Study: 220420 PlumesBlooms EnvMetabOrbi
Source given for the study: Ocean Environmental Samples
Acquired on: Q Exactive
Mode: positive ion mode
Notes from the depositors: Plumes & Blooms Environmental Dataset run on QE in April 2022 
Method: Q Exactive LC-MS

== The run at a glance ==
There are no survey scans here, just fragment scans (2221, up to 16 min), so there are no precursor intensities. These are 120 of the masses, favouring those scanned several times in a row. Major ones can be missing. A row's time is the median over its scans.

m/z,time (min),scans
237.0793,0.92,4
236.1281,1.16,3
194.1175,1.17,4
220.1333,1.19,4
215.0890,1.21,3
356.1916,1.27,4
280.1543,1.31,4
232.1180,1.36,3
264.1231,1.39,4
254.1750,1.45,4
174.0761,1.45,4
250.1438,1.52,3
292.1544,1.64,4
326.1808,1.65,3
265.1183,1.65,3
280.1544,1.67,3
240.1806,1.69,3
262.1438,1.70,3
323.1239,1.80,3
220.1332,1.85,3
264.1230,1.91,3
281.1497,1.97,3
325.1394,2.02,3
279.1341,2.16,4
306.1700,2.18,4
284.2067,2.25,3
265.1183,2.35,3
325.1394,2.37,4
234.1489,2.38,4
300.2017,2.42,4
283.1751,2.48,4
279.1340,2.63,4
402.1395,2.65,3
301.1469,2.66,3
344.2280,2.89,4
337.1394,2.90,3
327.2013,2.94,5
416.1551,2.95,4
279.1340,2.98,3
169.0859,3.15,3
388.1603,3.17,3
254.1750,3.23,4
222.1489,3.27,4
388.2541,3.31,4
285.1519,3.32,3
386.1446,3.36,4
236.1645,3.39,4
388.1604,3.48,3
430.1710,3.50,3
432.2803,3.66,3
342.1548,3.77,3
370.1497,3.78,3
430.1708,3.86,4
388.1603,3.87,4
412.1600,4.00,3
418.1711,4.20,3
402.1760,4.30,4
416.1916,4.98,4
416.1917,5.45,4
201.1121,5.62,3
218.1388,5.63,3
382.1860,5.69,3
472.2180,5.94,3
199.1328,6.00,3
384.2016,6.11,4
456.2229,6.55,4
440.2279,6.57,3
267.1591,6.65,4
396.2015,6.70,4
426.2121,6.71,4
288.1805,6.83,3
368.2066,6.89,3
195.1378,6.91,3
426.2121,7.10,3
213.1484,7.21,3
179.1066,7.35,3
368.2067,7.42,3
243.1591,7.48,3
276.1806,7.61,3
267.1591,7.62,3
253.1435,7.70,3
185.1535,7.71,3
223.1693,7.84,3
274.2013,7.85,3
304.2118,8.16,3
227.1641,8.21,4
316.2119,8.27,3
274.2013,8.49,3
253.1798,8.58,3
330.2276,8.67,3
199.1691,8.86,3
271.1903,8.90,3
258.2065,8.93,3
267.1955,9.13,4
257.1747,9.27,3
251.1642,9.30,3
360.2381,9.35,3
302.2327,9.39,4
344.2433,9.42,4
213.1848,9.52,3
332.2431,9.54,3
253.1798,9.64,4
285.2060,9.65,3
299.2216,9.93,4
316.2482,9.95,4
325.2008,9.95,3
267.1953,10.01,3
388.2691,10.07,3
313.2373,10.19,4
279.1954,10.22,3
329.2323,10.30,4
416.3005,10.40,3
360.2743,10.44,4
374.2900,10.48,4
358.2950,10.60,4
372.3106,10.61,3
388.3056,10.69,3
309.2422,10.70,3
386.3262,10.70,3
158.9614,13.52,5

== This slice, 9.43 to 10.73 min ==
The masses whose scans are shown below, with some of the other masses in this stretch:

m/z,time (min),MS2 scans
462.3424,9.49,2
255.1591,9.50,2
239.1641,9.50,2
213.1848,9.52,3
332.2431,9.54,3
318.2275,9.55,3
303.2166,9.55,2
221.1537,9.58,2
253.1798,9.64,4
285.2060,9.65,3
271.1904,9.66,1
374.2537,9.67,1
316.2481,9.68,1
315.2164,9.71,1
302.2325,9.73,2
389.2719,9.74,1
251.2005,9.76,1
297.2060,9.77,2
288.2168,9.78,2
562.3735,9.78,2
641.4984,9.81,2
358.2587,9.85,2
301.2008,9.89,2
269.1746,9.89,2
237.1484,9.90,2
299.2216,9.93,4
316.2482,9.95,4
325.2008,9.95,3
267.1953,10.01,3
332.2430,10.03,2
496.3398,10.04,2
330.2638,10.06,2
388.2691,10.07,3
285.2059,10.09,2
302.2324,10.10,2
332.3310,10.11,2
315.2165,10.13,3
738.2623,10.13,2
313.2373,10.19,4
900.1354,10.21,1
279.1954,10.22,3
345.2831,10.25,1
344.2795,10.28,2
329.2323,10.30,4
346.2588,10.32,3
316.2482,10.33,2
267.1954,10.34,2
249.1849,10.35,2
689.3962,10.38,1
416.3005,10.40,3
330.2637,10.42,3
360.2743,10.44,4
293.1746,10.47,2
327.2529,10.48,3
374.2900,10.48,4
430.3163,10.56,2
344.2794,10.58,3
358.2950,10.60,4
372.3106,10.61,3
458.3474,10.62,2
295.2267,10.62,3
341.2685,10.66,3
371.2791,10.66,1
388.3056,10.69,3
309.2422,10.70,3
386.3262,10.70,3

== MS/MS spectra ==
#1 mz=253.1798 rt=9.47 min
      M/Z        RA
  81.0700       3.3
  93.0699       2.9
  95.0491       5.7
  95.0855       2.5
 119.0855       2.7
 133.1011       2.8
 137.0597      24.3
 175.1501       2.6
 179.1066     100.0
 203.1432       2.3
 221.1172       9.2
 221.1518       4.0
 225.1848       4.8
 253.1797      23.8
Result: Composition C15H25O3+; not identified further. May be an in-source fragment. Estimated probability 1.00.
Peaks:
- 253.1797: C15H25O3+ precursor
- 225.1848: C14H25O2+
- 179.1066: C11H15O2+
- 137.0597: C8H9O2+
- 95.0491: C6H7O+

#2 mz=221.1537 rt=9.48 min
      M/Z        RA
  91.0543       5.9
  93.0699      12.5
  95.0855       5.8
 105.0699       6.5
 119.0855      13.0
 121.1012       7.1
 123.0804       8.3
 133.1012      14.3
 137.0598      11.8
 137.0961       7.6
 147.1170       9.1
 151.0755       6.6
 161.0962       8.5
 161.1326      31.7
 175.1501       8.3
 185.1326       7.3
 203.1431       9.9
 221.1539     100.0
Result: Composition C14H21O2+; not identified further. May be an in-source fragment. Estimated probability 1.00.
Peaks:
- 221.1539: C14H21O2+ precursor
- 203.1431: C14H19O+
- 185.1326: C14H17+
- 161.1326: C12H17+
- 161.0962: C11H13O+
- 151.0755: C9H11O2+
- 147.1170: C11H15+
- 137.0961: C9H13O+
- 137.0598: C8H9O2+
- 133.1012: C10H13+
- 123.0804: C8H11O+
- 121.1012: C9H13+
- 119.0855: C9H11+
- 105.0699: C8H9+
- 95.0855: C7H11+
- 93.0699: C7H9+
- 91.0543: C7H7+

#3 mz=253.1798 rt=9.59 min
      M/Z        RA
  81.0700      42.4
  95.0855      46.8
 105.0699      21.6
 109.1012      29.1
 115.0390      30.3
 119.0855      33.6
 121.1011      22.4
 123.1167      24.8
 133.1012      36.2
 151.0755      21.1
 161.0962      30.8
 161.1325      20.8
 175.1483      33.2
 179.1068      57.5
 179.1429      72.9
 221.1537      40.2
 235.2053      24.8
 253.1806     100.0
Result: Composition C15H25O3+; not identified further. May be an in-source fragment. Estimated probability 1.00.
Peaks:
- 253.1806: C15H25O3+ precursor
- 221.1537: C14H21O2+
- 179.1429: C12H19O+
- 179.1068: C11H15O2+
- 175.1483: C13H19+
- 161.1325: C12H17+
- 151.0755: C9H11O2+
- 133.1012: C10H13+
- 123.1167: C9H15+
- 121.1011: C9H13+
- 119.0855: C9H11+
- 115.0390: C5H7O3+
- 109.1012: C8H13+
- 105.0699: C8H9+
- 95.0855: C7H11+
- 81.0700: C6H9+

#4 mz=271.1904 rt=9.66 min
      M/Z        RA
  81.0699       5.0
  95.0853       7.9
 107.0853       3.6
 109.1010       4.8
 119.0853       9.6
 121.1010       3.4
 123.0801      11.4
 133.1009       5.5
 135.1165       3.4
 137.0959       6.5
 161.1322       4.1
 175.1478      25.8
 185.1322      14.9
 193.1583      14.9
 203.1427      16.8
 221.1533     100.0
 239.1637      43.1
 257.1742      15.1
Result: A weak lead: FA 14:2;O2 methyl ester, C15H26O4, [M+H]+. Estimated probability 0.53.
Peaks:
- 257.1742: C14H25O4+
- 239.1637: C14H23O3+
- 221.1533: C14H21O2+
- 203.1427: C14H19O+
- 193.1583: C13H21O+
- 185.1322: C14H17+
- 175.1478: C13H19+
- 161.1322: C12H17+
- 137.0959: C9H13O+
- 133.1009: C10H13+
- 123.0801: C8H11O+
- 119.0853: C9H11+
- 109.1010: C8H13+
- 95.0853: C7H11+
- 81.0699: C6H9+

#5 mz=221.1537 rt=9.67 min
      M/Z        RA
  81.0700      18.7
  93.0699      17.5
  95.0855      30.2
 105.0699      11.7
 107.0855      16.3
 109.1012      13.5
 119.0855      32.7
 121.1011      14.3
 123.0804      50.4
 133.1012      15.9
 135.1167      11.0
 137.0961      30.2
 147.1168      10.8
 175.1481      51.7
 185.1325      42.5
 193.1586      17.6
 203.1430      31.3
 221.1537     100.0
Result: Composition C14H21O2+; not identified further. May be an in-source fragment. Estimated probability 1.00.
Peaks:
- 221.1537: C14H21O2+ precursor
- 203.1430: C14H19O+
- 193.1586: C13H21O+
- 185.1325: C14H17+
- 175.1481: C13H19+
- 147.1168: C11H15+
- 137.0961: C9H13O+
- 135.1167: C10H15+
- 133.1012: C10H13+
- 123.0804: C8H11O+
- 121.1011: C9H13+
- 119.0855: C9H11+
- 109.1012: C8H13+
- 107.0855: C8H11+
- 105.0699: C8H9+
- 95.0855: C7H11+
- 93.0699: C7H9+
- 81.0700: C6H9+

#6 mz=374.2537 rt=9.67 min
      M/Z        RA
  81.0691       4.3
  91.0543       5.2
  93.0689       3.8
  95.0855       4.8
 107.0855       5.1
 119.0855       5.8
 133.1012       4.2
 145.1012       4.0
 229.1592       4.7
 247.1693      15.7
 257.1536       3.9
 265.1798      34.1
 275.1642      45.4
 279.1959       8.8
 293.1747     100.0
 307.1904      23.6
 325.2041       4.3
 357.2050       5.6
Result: Likely formula C19H32O6 ([M+NH4]+, ion C19H36NO6+). Estimated probability 0.97.
Peaks:
- 307.1904: C18H27O4+
- 293.1747: C17H25O4+
- 279.1959: C17H27O3+
- 275.1642: C17H23O3+
- 265.1798: C16H25O3+
- 247.1693: C16H23O2+
- 229.1592: C16H21O+
- 145.1012: C11H13+
- 133.1012: C10H13+
- 119.0855: C9H11+
- 107.0855: C8H11+
- 95.0855: C7H11+
- 91.0543: C7H7+
- 81.0691: C6H9+

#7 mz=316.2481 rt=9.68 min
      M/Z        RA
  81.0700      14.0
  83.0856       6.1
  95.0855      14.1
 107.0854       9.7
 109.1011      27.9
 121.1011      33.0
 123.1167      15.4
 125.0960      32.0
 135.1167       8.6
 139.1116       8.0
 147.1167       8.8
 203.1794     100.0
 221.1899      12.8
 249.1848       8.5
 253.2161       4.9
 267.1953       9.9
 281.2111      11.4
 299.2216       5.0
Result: Composition C17H34NO4+; not identified further. Estimated probability 1.00.
Peaks:
- 299.2216: C17H31O4+
- 281.2111: C17H29O3+
- 267.1953: C16H27O3+
- 253.2161: C16H29O2+
- 249.1848: C16H25O2+
- 221.1899: C15H25O+
- 203.1794: C15H23+
- 147.1167: C11H15+
- 139.1116: C9H15O+
- 135.1167: C10H15+
- 125.0960: C8H13O+
- 123.1167: C9H15+
- 121.1011: C9H13+
- 109.1011: C8H13+
- 107.0854: C8H11+
- 95.0855: C7H11+
- 83.0856: C6H11+
- 81.0700: C6H9+

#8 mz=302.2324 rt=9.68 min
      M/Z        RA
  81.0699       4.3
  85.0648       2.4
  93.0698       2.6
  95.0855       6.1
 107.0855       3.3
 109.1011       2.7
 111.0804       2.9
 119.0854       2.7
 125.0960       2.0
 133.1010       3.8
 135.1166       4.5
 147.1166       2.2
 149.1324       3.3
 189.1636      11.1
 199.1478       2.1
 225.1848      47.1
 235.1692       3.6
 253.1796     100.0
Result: Composition C16H32NO4+; not identified further. Estimated probability 1.00.
Peaks:
- 253.1796: C15H25O3+
- 225.1848: C14H25O2+
- 189.1636: C14H21+
- 135.1166: C10H15+
- 95.0855: C7H11+
- 81.0699: C6H9+

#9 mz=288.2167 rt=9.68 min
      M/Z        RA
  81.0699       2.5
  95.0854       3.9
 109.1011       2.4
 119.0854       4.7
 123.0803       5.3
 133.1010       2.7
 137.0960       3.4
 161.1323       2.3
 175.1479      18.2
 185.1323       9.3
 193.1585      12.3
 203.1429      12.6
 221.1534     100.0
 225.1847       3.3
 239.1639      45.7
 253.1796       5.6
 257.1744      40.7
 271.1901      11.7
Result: Composition C15H30NO4+; not identified further. Estimated probability 1.00.
Peaks:
- 271.1901: C15H27O4+
- 257.1744: C14H25O4+
- 253.1796: C15H25O3+
- 239.1639: C14H23O3+
- 221.1534: C14H21O2+
- 203.1429: C14H19O+
- 193.1585: C13H21O+
- 185.1323: C14H17+
- 175.1479: C13H19+
- 123.0803: C8H11O+
- 119.0854: C9H11+

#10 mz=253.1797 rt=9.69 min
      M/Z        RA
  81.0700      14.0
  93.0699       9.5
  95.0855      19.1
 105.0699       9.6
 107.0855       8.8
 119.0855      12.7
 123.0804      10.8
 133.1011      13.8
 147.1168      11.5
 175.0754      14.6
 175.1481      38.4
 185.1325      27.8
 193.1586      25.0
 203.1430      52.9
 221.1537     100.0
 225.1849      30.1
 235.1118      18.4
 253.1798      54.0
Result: Comes out with scan 4, and the two masses fit one molecule, C15H26O4, as [M+H]+ there and [M+H-H2O]+ here. That would make the ion C15H25O3+.
Peaks:
- 253.1798: C15H25O3+ precursor
- 225.1849: C14H25O2+
- 221.1537: C14H21O2+
- 203.1430: C14H19O+
- 193.1586: C13H21O+
- 185.1325: C14H17+
- 175.1481: C13H19+
- 147.1168: C11H15+
- 133.1011: C10H13+
- 123.0804: C8H11O+
- 119.0855: C9H11+
- 107.0855: C8H11+
- 105.0699: C8H9+
- 95.0855: C7H11+
- 93.0699: C7H9+
- 81.0700: C6H9+

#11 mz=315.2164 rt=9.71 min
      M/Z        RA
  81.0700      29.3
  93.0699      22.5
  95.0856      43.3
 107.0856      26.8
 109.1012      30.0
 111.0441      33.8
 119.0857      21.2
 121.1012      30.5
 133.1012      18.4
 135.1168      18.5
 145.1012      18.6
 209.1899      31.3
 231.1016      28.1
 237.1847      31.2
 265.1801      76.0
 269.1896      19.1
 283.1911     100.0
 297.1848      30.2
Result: Likely formula C17H30O5 ([M+H]+, ion C17H31O5+). Estimated probability 0.86.
Peaks:
- 283.1911: C16H27O4+
- 265.1801: C16H25O3+
- 237.1847: C15H25O2+
- 209.1899: C14H25O+
- 145.1012: C11H13+
- 135.1168: C10H15+
- 133.1012: C10H13+
- 121.1012: C9H13+
- 119.0857: C9H11+
- 111.0441: C6H7O2+
- 109.1012: C8H13+
- 107.0856: C8H11+
- 95.0856: C7H11+
- 93.0699: C7H9+
- 81.0700: C6H9+

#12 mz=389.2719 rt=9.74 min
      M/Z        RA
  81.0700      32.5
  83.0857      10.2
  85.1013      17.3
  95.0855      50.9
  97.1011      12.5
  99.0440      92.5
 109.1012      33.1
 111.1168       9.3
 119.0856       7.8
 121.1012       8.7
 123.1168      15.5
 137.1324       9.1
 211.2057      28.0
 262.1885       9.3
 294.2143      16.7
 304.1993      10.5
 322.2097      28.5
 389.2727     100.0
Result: Fragments with one fitting formula: 137.1324 C10H17+, 123.1168 C9H15+, 121.1012 C9H13+, 119.0856 C9H11+, 111.1168 C8H15+, 109.1012 C8H13+, 99.0440 C5H7O2+, 97.1011 C7H13+, 95.0855 C7H11+, 85.1013 C6H13+, 83.0857 C6H11+, 81.0700 C6H9+. Tentative formulas, best first: C21H41O4S+ 0.18. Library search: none.

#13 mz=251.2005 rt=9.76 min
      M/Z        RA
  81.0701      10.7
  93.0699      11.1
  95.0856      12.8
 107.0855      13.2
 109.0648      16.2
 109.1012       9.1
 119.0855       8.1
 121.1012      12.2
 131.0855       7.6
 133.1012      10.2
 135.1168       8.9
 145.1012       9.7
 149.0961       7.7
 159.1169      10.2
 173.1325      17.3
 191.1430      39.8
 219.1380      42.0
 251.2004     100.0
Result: Composition C16H27O2+; not identified further. Estimated probability 0.99.
Peaks:
- 251.2004: C16H27O2+ precursor
- 191.1430: C13H19O+
- 173.1325: C13H17+
- 149.0961: C10H13O+
- 135.1168: C10H15+
- 133.1012: C10H13+
- 131.0855: C10H11+
- 121.1012: C9H13+
- 119.0855: C9H11+
- 109.1012: C8H13+
- 109.0648: C7H9O+
- 107.0855: C8H11+
- 95.0856: C7H11+
- 93.0699: C7H9+
- 81.0701: C6H9+

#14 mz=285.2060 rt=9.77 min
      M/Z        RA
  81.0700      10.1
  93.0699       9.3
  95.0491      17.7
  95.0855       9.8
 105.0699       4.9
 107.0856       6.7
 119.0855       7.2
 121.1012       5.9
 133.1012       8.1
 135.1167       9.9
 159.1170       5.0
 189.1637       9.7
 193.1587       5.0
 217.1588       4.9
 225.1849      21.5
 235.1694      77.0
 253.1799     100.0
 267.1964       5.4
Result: Likely formula C16H28O4 ([M+H]+, ion C16H29O4+). Estimated probability 0.95.
Peaks:
- 267.1964: C16H27O3+
- 253.1799: C15H25O3+
- 235.1694: C15H23O2+
- 225.1849: C14H25O2+
- 217.1588: C15H21O+
- 193.1587: C13H21O+
- 189.1637: C14H21+
- 135.1167: C10H15+
- 133.1012: C10H13+
- 121.1012: C9H13+
- 119.0855: C9H11+
- 107.0856: C8H11+
- 105.0699: C8H9+
- 95.0855: C7H11+
- 95.0491: C6H7O+
- 93.0699: C7H9+
- 81.0700: C6H9+

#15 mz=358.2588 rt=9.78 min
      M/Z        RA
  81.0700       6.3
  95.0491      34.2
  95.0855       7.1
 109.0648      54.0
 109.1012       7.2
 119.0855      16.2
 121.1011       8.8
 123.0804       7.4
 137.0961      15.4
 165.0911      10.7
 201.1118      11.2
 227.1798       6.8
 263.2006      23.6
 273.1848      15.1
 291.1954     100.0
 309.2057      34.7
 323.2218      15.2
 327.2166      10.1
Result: Composition C19H36NO5+; not identified further. Estimated probability 1.00.
Peaks:
- 327.2166: C18H31O5+
- 323.2218: C19H31O4+
- 309.2057: C18H29O4+
- 291.1954: C18H27O3+
- 273.1848: C18H25O2+
- 263.2006: C17H27O2+
- 227.1798: C17H23+
- 201.1118: C10H17O4+
- 165.0911: C10H13O2+
- 137.0961: C9H13O+
- 123.0804: C8H11O+
- 121.1011: C9H13+
- 119.0855: C9H11+
- 109.1012: C8H13+
- 109.0648: C7H9O+
- 95.0855: C7H11+
- 95.0491: C6H7O+
- 81.0700: C6H9+

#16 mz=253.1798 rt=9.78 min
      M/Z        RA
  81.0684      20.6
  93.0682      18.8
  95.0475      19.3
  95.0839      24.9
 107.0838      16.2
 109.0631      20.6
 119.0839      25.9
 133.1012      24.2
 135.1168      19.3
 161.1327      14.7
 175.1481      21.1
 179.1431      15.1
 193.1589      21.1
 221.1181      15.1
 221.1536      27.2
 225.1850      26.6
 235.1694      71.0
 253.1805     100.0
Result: Elutes with scan 4, and together they fit one molecule, C15H26O4, as [M+H]+ there and [M+H-H2O]+ here. So this ion is probably C15H25O3+.
Peaks:
- 253.1805: C15H25O3+ precursor
- 235.1694: C15H23O2+
- 225.1850: C14H25O2+
- 221.1536: C14H21O2+
- 193.1589: C13H21O+
- 179.1431: C12H19O+
- 175.1481: C13H19+
- 161.1327: C12H17+
- 135.1168: C10H15+
- 133.1012: C10H13+

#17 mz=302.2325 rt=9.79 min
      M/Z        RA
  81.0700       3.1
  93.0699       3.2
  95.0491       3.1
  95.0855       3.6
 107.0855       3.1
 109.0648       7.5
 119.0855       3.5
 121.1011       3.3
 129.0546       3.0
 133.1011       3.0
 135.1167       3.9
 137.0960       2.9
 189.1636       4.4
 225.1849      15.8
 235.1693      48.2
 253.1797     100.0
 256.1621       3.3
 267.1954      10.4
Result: Appears at about the same time as scan 14, and together they fit one molecule, C16H28O4, as [M+H]+ there and [M+NH4]+ here. So this ion is probably C16H32NO4+.
Peaks:
- 267.1954: C16H27O3+
- 253.1797: C15H25O3+
- 235.1693: C15H23O2+
- 225.1849: C14H25O2+
- 189.1636: C14H21+
- 109.0648: C7H9O+

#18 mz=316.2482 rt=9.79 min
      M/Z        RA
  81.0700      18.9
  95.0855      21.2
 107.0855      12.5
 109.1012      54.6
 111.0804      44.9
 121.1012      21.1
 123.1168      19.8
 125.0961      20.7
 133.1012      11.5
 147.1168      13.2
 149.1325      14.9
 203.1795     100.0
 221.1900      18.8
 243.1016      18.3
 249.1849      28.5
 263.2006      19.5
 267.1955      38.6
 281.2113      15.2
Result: Composition C17H34NO4+; not identified further. Estimated probability 1.00.
Peaks:
- 281.2113: C17H29O3+
- 267.1955: C16H27O3+
- 263.2006: C17H27O2+
- 249.1849: C16H25O2+
- 221.1900: C15H25O+
- 203.1795: C15H23+
- 149.1325: C11H17+
- 147.1168: C11H15+
- 133.1012: C10H13+
- 125.0961: C8H13O+
- 123.1168: C9H15+
- 121.1012: C9H13+
- 111.0804: C7H11O+
- 109.1012: C8H13+
- 107.0855: C8H11+
- 95.0855: C7H11+
- 81.0700: C6H9+

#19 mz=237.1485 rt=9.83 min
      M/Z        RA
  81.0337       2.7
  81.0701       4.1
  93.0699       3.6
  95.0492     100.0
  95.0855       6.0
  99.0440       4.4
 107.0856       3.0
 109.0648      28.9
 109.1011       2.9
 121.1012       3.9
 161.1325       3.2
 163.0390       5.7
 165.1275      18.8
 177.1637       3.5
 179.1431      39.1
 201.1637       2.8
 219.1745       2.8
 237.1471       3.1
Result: Composition C14H21O3+; not identified further. Estimated probability 1.00.
Peaks:
- 237.1471: C14H21O3+ precursor
- 179.1431: C12H19O+
- 165.1275: C11H17O+
- 109.0648: C7H9O+
- 99.0440: C5H7O2+
- 95.0855: C7H11+
- 95.0492: C6H7O+
- 81.0701: C6H9+

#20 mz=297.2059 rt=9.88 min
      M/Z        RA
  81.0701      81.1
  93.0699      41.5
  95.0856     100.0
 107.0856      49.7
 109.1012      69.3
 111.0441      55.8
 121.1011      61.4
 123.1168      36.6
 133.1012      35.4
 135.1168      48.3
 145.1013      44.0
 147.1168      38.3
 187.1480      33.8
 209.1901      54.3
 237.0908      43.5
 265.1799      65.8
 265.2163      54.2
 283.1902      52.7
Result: Composition C17H29O4+; not identified further. Estimated probability 0.98.
Peaks:
- 283.1902: C16H27O4+
- 265.1799: C16H25O3+
- 209.1901: C14H25O+
- 187.1480: C14H19+
- 147.1168: C11H15+
- 145.1013: C11H13+
- 135.1168: C10H15+
- 133.1012: C10H13+
- 123.1168: C9H15+
- 121.1011: C9H13+
- 111.0441: C6H7O2+
- 109.1012: C8H13+
- 107.0856: C8H11+
- 95.0856: C7H11+
- 93.0699: C7H9+
- 81.0701: C6H9+

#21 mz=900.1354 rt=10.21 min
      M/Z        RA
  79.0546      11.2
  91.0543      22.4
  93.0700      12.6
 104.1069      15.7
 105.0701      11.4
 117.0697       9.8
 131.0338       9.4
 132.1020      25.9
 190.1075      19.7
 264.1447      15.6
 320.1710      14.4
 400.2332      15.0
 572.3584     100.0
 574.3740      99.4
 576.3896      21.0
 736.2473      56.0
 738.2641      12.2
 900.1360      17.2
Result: Fragments with one fitting formula: 132.1020 C6H14NO2+, 131.0338 C5H7O4+, 117.0697 C9H9+, 105.0701 C8H9+, 104.1069 C5H14NO+, 93.0700 C7H9+, 91.0543 C7H7+, 79.0546 C6H7+. No formula scored well. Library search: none.

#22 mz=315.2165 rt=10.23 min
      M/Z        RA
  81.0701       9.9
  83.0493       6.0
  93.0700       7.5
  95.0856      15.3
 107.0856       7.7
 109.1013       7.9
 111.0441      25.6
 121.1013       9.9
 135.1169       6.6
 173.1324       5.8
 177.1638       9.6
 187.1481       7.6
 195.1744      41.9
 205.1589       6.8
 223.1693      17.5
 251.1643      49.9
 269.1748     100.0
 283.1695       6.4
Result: Likely formula C17H30O5 ([M+H]+, ion C17H31O5+). Estimated probability 0.87.
Peaks:
- 269.1748: C15H25O4+
- 251.1643: C15H23O3+
- 223.1693: C14H23O2+
- 205.1589: C14H21O+
- 195.1744: C13H23O+
- 187.1481: C14H19+
- 177.1638: C13H21+
- 173.1324: C13H17+
- 135.1169: C10H15+
- 121.1013: C9H13+
- 111.0441: C6H7O2+
- 109.1013: C8H13+
- 107.0856: C8H11+
- 95.0856: C7H11+
- 93.0700: C7H9+
- 83.0493: C5H7O+
- 81.0701: C6H9+

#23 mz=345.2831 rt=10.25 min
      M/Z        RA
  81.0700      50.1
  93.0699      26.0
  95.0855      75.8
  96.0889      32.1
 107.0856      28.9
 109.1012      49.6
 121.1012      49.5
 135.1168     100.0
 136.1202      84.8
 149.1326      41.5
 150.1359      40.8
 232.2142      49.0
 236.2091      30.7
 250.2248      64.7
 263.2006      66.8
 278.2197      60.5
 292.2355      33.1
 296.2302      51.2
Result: Likely formula C19H34O4 ([M+NH4]+, ion C19H38NO4+). The selected precursor is its M+1 isotope peak. Estimated probability 0.84.

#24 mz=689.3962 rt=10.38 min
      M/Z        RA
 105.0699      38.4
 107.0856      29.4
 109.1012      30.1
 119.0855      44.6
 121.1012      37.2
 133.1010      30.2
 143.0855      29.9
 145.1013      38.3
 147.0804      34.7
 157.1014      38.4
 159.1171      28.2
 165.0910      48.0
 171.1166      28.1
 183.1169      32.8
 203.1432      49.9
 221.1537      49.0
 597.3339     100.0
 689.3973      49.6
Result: Fragments with one fitting formula: 171.1166 C13H15+, 165.0910 C10H13O2+, 159.1171 C12H15+, 157.1014 C12H13+, 145.1013 C11H13+, 143.0855 C11H11+, 133.1010 C10H13+, 121.1012 C9H13+, 119.0855 C9H11+, 109.1012 C8H13+, 107.0856 C8H11+, 105.0699 C8H9+. Tentative formulas, best first: C42H58O6P+ 0.39; C32H57N4O12+ 0.12. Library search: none.

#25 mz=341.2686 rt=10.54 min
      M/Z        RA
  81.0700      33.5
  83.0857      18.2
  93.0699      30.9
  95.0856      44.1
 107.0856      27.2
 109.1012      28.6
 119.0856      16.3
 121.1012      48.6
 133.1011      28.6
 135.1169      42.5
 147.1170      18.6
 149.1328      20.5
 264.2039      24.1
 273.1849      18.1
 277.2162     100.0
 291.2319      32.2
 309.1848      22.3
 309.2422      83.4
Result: Likely formula C20H36O4 ([M+H]+, ion C20H37O4+). Estimated probability 0.74. Likely class: Fatty Acyls.
Peaks:
- 309.2422: C19H33O3+
- 291.2319: C19H31O2+
- 277.2162: C18H29O2+
- 149.1328: C11H17+
- 147.1170: C11H15+
- 135.1169: C10H15+
- 133.1011: C10H13+
- 121.1012: C9H13+
- 119.0856: C9H11+
- 109.1012: C8H13+
- 107.0856: C8H11+
- 95.0856: C7H11+
- 93.0699: C7H9+
- 83.0857: C6H11+
- 81.0700: C6H9+

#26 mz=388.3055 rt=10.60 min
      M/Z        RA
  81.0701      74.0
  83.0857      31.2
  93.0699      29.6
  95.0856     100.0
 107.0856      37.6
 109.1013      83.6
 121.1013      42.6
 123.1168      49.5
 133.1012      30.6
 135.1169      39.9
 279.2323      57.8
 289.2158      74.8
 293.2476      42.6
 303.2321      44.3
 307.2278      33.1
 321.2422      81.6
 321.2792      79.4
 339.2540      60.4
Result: Likely formula C21H38O5 ([M+NH4]+, ion C21H42NO5+). Estimated probability 0.81.
Peaks:
- 339.2540: C20H35O4+
- 321.2422: C20H33O3+
- 307.2278: C19H31O3+
- 303.2321: C20H31O2+
- 293.2476: C19H33O2+
- 289.2158: C19H29O2+
- 279.2323: C18H31O2+
- 135.1169: C10H15+
- 133.1012: C10H13+
- 123.1168: C9H15+
- 121.1013: C9H13+
- 109.1013: C8H13+
- 107.0856: C8H11+
- 95.0856: C7H11+
- 93.0699: C7H9+
- 83.0857: C6H11+
- 81.0701: C6H9+

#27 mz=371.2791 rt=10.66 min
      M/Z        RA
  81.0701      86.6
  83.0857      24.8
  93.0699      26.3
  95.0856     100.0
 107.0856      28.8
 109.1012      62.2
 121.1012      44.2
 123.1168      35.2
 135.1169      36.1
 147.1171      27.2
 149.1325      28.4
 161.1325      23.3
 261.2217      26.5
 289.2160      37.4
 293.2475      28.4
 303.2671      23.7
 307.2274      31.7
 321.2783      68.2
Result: Appears at about the same time as scan 26, and together they fit one molecule, C21H38O5, as [M+NH4]+ there and [M+H]+ here. That would make the ion C21H39O5+.
Peaks:
- 307.2274: C19H31O3+
- 293.2475: C19H33O2+
- 289.2160: C19H29O2+
- 261.2217: C18H29O+
- 161.1325: C12H17+
- 149.1325: C11H17+
- 147.1171: C11H15+
- 135.1169: C10H15+
- 123.1168: C9H15+
- 121.1012: C9H13+
- 109.1012: C8H13+
- 107.0856: C8H11+
- 95.0856: C7H11+
- 93.0699: C7H9+
- 83.0857: C6H11+
- 81.0701: C6H9+

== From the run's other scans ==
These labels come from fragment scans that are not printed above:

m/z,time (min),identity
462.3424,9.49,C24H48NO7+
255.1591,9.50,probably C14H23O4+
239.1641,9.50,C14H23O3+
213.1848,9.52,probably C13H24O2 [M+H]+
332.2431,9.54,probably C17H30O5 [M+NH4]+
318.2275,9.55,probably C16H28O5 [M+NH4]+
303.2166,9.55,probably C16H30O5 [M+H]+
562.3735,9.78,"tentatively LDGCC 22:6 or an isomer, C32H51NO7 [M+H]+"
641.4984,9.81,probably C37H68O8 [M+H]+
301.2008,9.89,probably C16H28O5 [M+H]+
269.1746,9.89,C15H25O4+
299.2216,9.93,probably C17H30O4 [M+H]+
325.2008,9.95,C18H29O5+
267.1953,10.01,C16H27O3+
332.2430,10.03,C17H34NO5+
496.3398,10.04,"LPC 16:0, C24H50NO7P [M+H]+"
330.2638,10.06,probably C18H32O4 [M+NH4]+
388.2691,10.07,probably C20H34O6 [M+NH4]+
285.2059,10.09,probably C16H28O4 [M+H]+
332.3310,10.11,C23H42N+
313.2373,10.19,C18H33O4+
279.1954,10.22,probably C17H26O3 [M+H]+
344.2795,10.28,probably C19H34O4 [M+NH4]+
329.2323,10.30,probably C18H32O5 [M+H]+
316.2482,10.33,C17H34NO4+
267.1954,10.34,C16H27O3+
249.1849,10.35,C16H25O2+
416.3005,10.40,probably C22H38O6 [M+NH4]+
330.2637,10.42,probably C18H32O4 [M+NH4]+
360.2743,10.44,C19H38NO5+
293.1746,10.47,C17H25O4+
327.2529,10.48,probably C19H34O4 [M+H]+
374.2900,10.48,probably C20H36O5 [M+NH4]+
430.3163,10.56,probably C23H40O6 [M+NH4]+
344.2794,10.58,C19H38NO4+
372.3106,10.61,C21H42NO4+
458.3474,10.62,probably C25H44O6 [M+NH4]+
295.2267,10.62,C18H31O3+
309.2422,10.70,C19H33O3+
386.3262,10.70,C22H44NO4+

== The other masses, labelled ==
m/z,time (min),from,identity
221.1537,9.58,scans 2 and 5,C14H21O2+
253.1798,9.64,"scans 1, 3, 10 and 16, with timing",probably [M+H-H2O]+ of the molecule that gives 271.1904 (tentatively FA 14:2;O2 methyl ester)
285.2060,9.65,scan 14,probably C16H28O4 [M+H]+
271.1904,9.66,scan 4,"tentatively FA 14:2;O2 methyl ester, C15H26O4 [M+H]+"
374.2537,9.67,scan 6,probably C19H32O6 [M+NH4]+
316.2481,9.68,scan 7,C17H34NO4+
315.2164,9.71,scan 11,probably C17H30O5 [M+H]+
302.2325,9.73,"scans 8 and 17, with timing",probably [M+NH4]+ of the molecule that gives 285.2060 (C16H28O4)
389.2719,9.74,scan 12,unknown
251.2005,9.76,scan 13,C16H27O2+
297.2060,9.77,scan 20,C17H29O4+
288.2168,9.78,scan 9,C15H30NO4+
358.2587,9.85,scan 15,C19H36NO5+
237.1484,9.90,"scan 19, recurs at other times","C14H21O3+ (perhaps background, or a peak's tail)"
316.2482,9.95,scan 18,C17H34NO4+
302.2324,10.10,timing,probably [M+NH4]+ of the molecule that gives 285.2059 (C16H28O4)
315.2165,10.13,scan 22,probably C17H30O5 [M+H]+
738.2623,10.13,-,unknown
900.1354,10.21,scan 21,unknown
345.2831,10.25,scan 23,perhaps an isotope peak of C19H38NO4+
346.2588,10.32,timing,probably [M+NH4]+ of the molecule that gives 329.2323 (C18H32O5)
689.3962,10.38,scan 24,unknown
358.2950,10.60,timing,probably [M+NH4]+ of the molecule that gives 341.2685 (C20H36O4)
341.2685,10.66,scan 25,probably C20H36O4 [M+H]+
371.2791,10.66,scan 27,probably C21H38O5 [M+H]+
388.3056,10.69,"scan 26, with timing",probably [M+NH4]+ of the molecule that gives 371.2791 (C21H38O5)

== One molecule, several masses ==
- At 9.65 min, 2 masses probably come from one molecule, C16H28O4: 285.2060 [M+H]+ and 302.2325 [M+NH4]+.
- At 9.66 min, 2 masses probably come from one molecule, tentatively FA 14:2;O2 methyl ester (C15H26O4): 271.1904 [M+H]+ and 253.1798 [M+H-H2O]+.
- At 10.09 min, 2 masses probably come from one molecule, C16H28O4: 285.2059 [M+H]+ and 302.2324 [M+NH4]+.
- At 10.30 min, 2 masses probably come from one molecule, C18H32O5: 329.2323 [M+H]+ and 346.2588 [M+NH4]+.
- At 10.66 min, 2 masses probably come from one molecule, C20H36O4: 341.2685 [M+H]+ and 358.2950 [M+NH4]+.
- At 10.66 min, 2 masses probably come from one molecule, C21H38O5: 371.2791 [M+H]+ and 388.3056 [M+NH4]+.